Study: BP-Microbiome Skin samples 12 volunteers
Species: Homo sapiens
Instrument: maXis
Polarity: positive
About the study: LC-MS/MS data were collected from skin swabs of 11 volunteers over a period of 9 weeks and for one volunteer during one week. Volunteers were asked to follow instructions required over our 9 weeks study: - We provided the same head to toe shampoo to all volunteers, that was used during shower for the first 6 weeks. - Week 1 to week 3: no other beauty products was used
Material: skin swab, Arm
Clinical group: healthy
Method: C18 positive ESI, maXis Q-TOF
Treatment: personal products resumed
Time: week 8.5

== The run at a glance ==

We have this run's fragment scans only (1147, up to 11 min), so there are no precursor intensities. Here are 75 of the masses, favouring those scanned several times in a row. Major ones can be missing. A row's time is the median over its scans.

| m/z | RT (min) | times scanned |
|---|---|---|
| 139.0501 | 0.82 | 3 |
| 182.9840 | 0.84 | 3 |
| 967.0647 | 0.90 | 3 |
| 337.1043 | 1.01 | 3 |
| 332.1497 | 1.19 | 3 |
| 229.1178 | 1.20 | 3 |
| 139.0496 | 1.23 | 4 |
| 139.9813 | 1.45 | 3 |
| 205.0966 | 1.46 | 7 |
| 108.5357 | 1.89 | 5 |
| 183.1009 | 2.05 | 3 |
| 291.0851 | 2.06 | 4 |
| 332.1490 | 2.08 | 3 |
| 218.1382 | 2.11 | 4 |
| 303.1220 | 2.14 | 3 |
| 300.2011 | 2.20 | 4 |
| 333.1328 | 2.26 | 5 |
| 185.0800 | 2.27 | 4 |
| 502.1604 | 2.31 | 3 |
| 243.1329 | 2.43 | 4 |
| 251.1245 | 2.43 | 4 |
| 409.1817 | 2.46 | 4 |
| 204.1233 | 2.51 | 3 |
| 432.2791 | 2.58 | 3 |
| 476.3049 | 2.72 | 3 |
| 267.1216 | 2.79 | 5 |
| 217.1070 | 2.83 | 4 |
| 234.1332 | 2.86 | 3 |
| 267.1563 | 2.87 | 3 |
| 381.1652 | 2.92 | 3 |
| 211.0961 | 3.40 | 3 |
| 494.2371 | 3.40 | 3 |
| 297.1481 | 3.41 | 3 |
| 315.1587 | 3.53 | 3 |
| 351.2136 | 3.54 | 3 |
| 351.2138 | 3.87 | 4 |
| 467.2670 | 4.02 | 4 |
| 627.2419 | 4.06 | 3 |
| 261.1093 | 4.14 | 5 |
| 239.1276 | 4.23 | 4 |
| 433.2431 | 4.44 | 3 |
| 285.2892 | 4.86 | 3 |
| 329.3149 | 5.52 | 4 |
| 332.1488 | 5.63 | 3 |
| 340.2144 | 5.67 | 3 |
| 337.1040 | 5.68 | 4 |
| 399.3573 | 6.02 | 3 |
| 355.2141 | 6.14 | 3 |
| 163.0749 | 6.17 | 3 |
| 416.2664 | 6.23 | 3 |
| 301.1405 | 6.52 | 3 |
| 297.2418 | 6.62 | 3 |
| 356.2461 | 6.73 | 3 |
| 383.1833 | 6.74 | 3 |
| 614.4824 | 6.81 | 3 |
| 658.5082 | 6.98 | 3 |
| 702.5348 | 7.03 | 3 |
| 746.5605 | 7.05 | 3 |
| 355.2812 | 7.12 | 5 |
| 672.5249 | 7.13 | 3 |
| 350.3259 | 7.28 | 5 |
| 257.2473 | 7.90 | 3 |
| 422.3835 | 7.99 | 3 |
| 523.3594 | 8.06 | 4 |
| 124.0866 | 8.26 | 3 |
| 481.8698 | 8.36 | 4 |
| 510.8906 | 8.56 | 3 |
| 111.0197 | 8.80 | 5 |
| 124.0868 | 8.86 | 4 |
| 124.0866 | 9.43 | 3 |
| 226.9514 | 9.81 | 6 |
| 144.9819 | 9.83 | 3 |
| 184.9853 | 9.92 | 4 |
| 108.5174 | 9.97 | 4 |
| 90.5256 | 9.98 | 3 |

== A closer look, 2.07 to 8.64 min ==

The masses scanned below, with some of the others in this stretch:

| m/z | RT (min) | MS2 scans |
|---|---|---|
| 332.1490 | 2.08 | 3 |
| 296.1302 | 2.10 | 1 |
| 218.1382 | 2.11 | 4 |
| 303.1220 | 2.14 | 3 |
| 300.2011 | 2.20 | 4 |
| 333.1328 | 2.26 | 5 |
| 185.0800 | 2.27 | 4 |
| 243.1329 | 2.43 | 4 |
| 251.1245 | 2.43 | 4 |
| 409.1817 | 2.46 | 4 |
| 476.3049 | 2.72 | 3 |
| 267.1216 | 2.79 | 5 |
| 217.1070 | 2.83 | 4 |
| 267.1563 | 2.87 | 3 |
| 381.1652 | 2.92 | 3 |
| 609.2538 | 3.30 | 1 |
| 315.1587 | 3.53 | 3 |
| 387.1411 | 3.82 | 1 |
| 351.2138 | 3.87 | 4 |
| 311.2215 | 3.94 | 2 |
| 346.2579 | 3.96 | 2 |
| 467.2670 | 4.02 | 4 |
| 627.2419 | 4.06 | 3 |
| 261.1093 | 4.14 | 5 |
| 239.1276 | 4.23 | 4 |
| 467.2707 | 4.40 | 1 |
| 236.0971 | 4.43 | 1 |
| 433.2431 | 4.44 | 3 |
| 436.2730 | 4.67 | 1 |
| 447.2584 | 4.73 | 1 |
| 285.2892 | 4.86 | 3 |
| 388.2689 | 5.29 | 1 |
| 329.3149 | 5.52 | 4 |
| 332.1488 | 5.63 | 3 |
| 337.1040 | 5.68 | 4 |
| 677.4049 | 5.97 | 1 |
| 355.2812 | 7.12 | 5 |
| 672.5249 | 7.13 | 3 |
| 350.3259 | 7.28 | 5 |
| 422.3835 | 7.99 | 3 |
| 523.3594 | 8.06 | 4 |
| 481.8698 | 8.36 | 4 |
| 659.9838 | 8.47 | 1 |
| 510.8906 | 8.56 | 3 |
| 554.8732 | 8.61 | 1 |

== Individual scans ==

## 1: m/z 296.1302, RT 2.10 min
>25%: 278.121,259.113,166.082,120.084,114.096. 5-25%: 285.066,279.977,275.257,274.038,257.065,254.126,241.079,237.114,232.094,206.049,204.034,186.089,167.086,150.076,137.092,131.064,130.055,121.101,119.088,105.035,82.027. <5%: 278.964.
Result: Losses from the precursor: H2O to 278.121. Low-mass fragments fit 121.101 C9H13+.

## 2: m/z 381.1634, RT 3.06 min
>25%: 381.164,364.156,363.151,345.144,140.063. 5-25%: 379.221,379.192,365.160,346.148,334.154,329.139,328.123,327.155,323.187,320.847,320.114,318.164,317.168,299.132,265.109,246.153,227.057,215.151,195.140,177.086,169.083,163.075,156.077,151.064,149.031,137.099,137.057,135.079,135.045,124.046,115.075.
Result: Losses from the precursor: H2O to 363.151, 2 H2O to 345.144.

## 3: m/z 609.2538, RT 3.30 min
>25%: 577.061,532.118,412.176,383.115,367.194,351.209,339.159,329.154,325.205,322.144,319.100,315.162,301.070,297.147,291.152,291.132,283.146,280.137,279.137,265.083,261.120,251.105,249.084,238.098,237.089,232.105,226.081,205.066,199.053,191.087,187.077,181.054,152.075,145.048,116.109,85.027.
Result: Ion formula probably C30H41O13+.
Peak formulas, by exact mass:
205.066 = C15H9O+
237.089 = C16H13O2+
251.105 = C17H15O2+
279.137 = C19H19O2+
283.146 = C22H19+
297.147 = C19H21O3+
301.070 = C16H13O6+
315.162 = C12H27O9+
319.100 = C13H19O9+
329.154 = C23H21O2+
339.159 = C21H23O4+
351.209 = C27H27+
367.194 = C16H31O9+
383.115 = C14H23O12+

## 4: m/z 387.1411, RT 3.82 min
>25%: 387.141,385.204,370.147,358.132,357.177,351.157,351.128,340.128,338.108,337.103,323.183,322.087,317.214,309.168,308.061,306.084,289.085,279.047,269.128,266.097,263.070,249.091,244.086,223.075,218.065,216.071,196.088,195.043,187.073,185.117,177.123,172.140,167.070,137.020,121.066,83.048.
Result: Ion formula probably C21H23O7+. This scan alone may not settle the call. Some main peaks are unassigned, so the spectrum may be mixed.

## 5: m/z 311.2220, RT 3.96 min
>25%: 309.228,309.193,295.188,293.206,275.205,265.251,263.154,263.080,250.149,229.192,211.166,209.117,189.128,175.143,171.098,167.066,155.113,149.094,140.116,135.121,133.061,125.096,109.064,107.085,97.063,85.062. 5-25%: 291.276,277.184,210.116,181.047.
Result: Ion formula probably C18H31O4+. Some main peaks are unassigned, so the spectrum may be mixed.

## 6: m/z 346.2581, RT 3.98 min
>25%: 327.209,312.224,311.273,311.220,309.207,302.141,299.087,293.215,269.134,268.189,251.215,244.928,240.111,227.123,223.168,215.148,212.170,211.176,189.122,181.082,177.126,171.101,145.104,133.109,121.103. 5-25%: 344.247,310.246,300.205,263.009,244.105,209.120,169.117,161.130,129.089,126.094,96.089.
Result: Ion formula probably C18H36NO5+. This scan alone may not settle the call. Some main peaks are unassigned, so the spectrum may be mixed.

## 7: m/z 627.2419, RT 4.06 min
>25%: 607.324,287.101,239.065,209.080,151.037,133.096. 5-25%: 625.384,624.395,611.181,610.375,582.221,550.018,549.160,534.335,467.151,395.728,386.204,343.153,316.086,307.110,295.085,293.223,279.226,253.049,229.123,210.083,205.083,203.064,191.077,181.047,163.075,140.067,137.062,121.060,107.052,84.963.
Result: Losses from the precursor: CH3NO to 582.221. Low-mass fragments fit 133.096 C5H13N2O2+.

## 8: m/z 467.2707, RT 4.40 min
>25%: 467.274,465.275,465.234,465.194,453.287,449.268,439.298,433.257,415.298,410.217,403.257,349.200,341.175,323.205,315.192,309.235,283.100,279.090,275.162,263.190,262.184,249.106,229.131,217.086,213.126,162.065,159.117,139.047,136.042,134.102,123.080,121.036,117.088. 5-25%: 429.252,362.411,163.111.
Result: Losses from the precursor: CH2O2 + H2O to 403.257. Low-mass fragments fit 159.117 C12H15+.

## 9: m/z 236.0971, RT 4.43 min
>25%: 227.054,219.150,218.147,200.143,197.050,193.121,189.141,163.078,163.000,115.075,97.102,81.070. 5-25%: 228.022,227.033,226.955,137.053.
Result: Low-mass fragments fit 97.102 C7H13+, 81.070 C6H9+.

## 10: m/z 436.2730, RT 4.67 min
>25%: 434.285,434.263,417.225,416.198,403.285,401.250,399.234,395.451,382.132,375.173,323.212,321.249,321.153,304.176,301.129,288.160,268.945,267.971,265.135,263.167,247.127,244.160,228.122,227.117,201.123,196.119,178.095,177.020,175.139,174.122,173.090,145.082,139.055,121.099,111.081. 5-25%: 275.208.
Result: Low-mass fragments fit 174.122 C7H16N3O2+, 111.081 C7H11O+.

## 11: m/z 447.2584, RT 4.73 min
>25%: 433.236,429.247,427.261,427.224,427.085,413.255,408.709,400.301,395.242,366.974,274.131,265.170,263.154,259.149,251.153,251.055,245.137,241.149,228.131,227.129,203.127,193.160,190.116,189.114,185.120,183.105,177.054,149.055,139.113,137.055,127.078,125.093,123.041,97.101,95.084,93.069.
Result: Losses from the precursor: H2O to 429.247. Low-mass fragments fit 97.101 C7H13+.

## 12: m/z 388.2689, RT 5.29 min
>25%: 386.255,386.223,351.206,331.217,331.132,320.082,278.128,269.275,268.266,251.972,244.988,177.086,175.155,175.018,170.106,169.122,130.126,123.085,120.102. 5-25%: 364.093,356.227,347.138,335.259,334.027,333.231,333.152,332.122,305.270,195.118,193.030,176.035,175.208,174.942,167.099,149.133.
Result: Low-mass fragments fit 149.133 C11H17+, 120.102 C5H14NO2+.

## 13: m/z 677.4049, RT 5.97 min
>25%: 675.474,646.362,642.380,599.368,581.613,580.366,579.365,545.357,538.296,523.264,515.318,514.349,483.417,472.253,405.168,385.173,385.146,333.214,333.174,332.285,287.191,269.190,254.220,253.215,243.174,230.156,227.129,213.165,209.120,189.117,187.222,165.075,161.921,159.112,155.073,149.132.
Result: Losses from the precursor: CH5N to 646.362.

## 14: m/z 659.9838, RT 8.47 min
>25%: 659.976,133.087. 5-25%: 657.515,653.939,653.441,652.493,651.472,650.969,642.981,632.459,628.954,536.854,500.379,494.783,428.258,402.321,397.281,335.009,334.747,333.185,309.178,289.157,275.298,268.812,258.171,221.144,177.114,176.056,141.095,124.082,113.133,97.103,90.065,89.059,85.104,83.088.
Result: Low-mass fragments fit 113.133 C8H17+, 89.059 C4H9O2+. Often a marker: 89.059 (polyethylene glycol unit); isomers are possible.

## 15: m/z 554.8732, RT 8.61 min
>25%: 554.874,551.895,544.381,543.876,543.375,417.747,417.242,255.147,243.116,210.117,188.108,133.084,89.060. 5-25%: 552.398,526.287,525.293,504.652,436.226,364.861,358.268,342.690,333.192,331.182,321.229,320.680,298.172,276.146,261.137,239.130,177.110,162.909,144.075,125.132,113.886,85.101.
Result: Low-mass fragments fit 125.132 C9H17+, 89.060 C4H9O2+, 85.101 C6H13+. Often a marker: 89.060 (polyethylene glycol unit); isomers are possible.

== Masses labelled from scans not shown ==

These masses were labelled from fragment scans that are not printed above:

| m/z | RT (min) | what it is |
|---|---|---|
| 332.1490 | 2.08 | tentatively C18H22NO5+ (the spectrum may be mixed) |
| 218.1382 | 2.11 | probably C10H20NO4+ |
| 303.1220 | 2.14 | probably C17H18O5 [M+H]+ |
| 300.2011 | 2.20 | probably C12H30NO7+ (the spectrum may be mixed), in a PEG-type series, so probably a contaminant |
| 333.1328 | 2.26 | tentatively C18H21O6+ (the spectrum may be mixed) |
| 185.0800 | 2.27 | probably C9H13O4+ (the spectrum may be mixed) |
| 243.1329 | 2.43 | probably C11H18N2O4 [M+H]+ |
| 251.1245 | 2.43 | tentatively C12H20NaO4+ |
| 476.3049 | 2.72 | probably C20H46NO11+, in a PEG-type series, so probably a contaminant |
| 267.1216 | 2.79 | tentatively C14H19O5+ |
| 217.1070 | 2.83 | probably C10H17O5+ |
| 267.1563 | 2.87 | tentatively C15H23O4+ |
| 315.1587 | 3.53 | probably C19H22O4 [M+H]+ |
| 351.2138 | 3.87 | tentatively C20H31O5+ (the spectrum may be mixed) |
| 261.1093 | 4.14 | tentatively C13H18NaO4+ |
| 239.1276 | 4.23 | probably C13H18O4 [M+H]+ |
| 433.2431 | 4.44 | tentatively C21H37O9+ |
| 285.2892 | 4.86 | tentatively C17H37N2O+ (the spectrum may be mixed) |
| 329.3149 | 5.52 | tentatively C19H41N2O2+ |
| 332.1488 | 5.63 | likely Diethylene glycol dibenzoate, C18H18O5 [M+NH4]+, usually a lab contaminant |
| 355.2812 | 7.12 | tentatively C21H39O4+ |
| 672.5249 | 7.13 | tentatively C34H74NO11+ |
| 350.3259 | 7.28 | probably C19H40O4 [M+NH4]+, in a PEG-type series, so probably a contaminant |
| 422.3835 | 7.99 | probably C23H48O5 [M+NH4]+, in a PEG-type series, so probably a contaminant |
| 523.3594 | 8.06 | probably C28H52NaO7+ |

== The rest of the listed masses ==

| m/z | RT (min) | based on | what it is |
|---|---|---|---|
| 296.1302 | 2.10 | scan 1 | unlabelled |
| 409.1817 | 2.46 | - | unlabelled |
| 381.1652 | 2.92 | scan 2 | unlabelled |
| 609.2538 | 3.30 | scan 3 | tentatively C30H41O13+ |
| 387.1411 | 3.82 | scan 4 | tentatively C21H23O7+ (the spectrum may be mixed) |
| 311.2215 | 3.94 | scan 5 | tentatively C18H31O4+ (the spectrum may be mixed) |
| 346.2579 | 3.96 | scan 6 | tentatively C18H36NO5+ (the spectrum may be mixed) |
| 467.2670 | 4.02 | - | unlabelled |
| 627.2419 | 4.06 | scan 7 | unlabelled |
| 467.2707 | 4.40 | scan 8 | unlabelled |
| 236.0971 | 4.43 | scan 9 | unlabelled |
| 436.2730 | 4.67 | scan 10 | unlabelled |
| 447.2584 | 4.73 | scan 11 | unlabelled |
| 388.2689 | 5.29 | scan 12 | unlabelled |
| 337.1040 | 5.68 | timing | probably [M+Na]+ of the molecule that gives 332.1488 (likely Diethylene glycol dibenzoate), usually a lab contaminant |
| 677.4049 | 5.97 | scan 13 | unlabelled |
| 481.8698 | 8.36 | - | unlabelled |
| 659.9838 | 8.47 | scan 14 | unlabelled |
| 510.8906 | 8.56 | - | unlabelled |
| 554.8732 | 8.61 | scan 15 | unlabelled |

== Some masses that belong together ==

- At 5.63 min, 2 masses probably come from one molecule, likely Diethylene glycol dibenzoate (C18H18O5), usually a lab contaminant: 332.1488 [M+NH4]+ and 337.1040 [M+Na]+.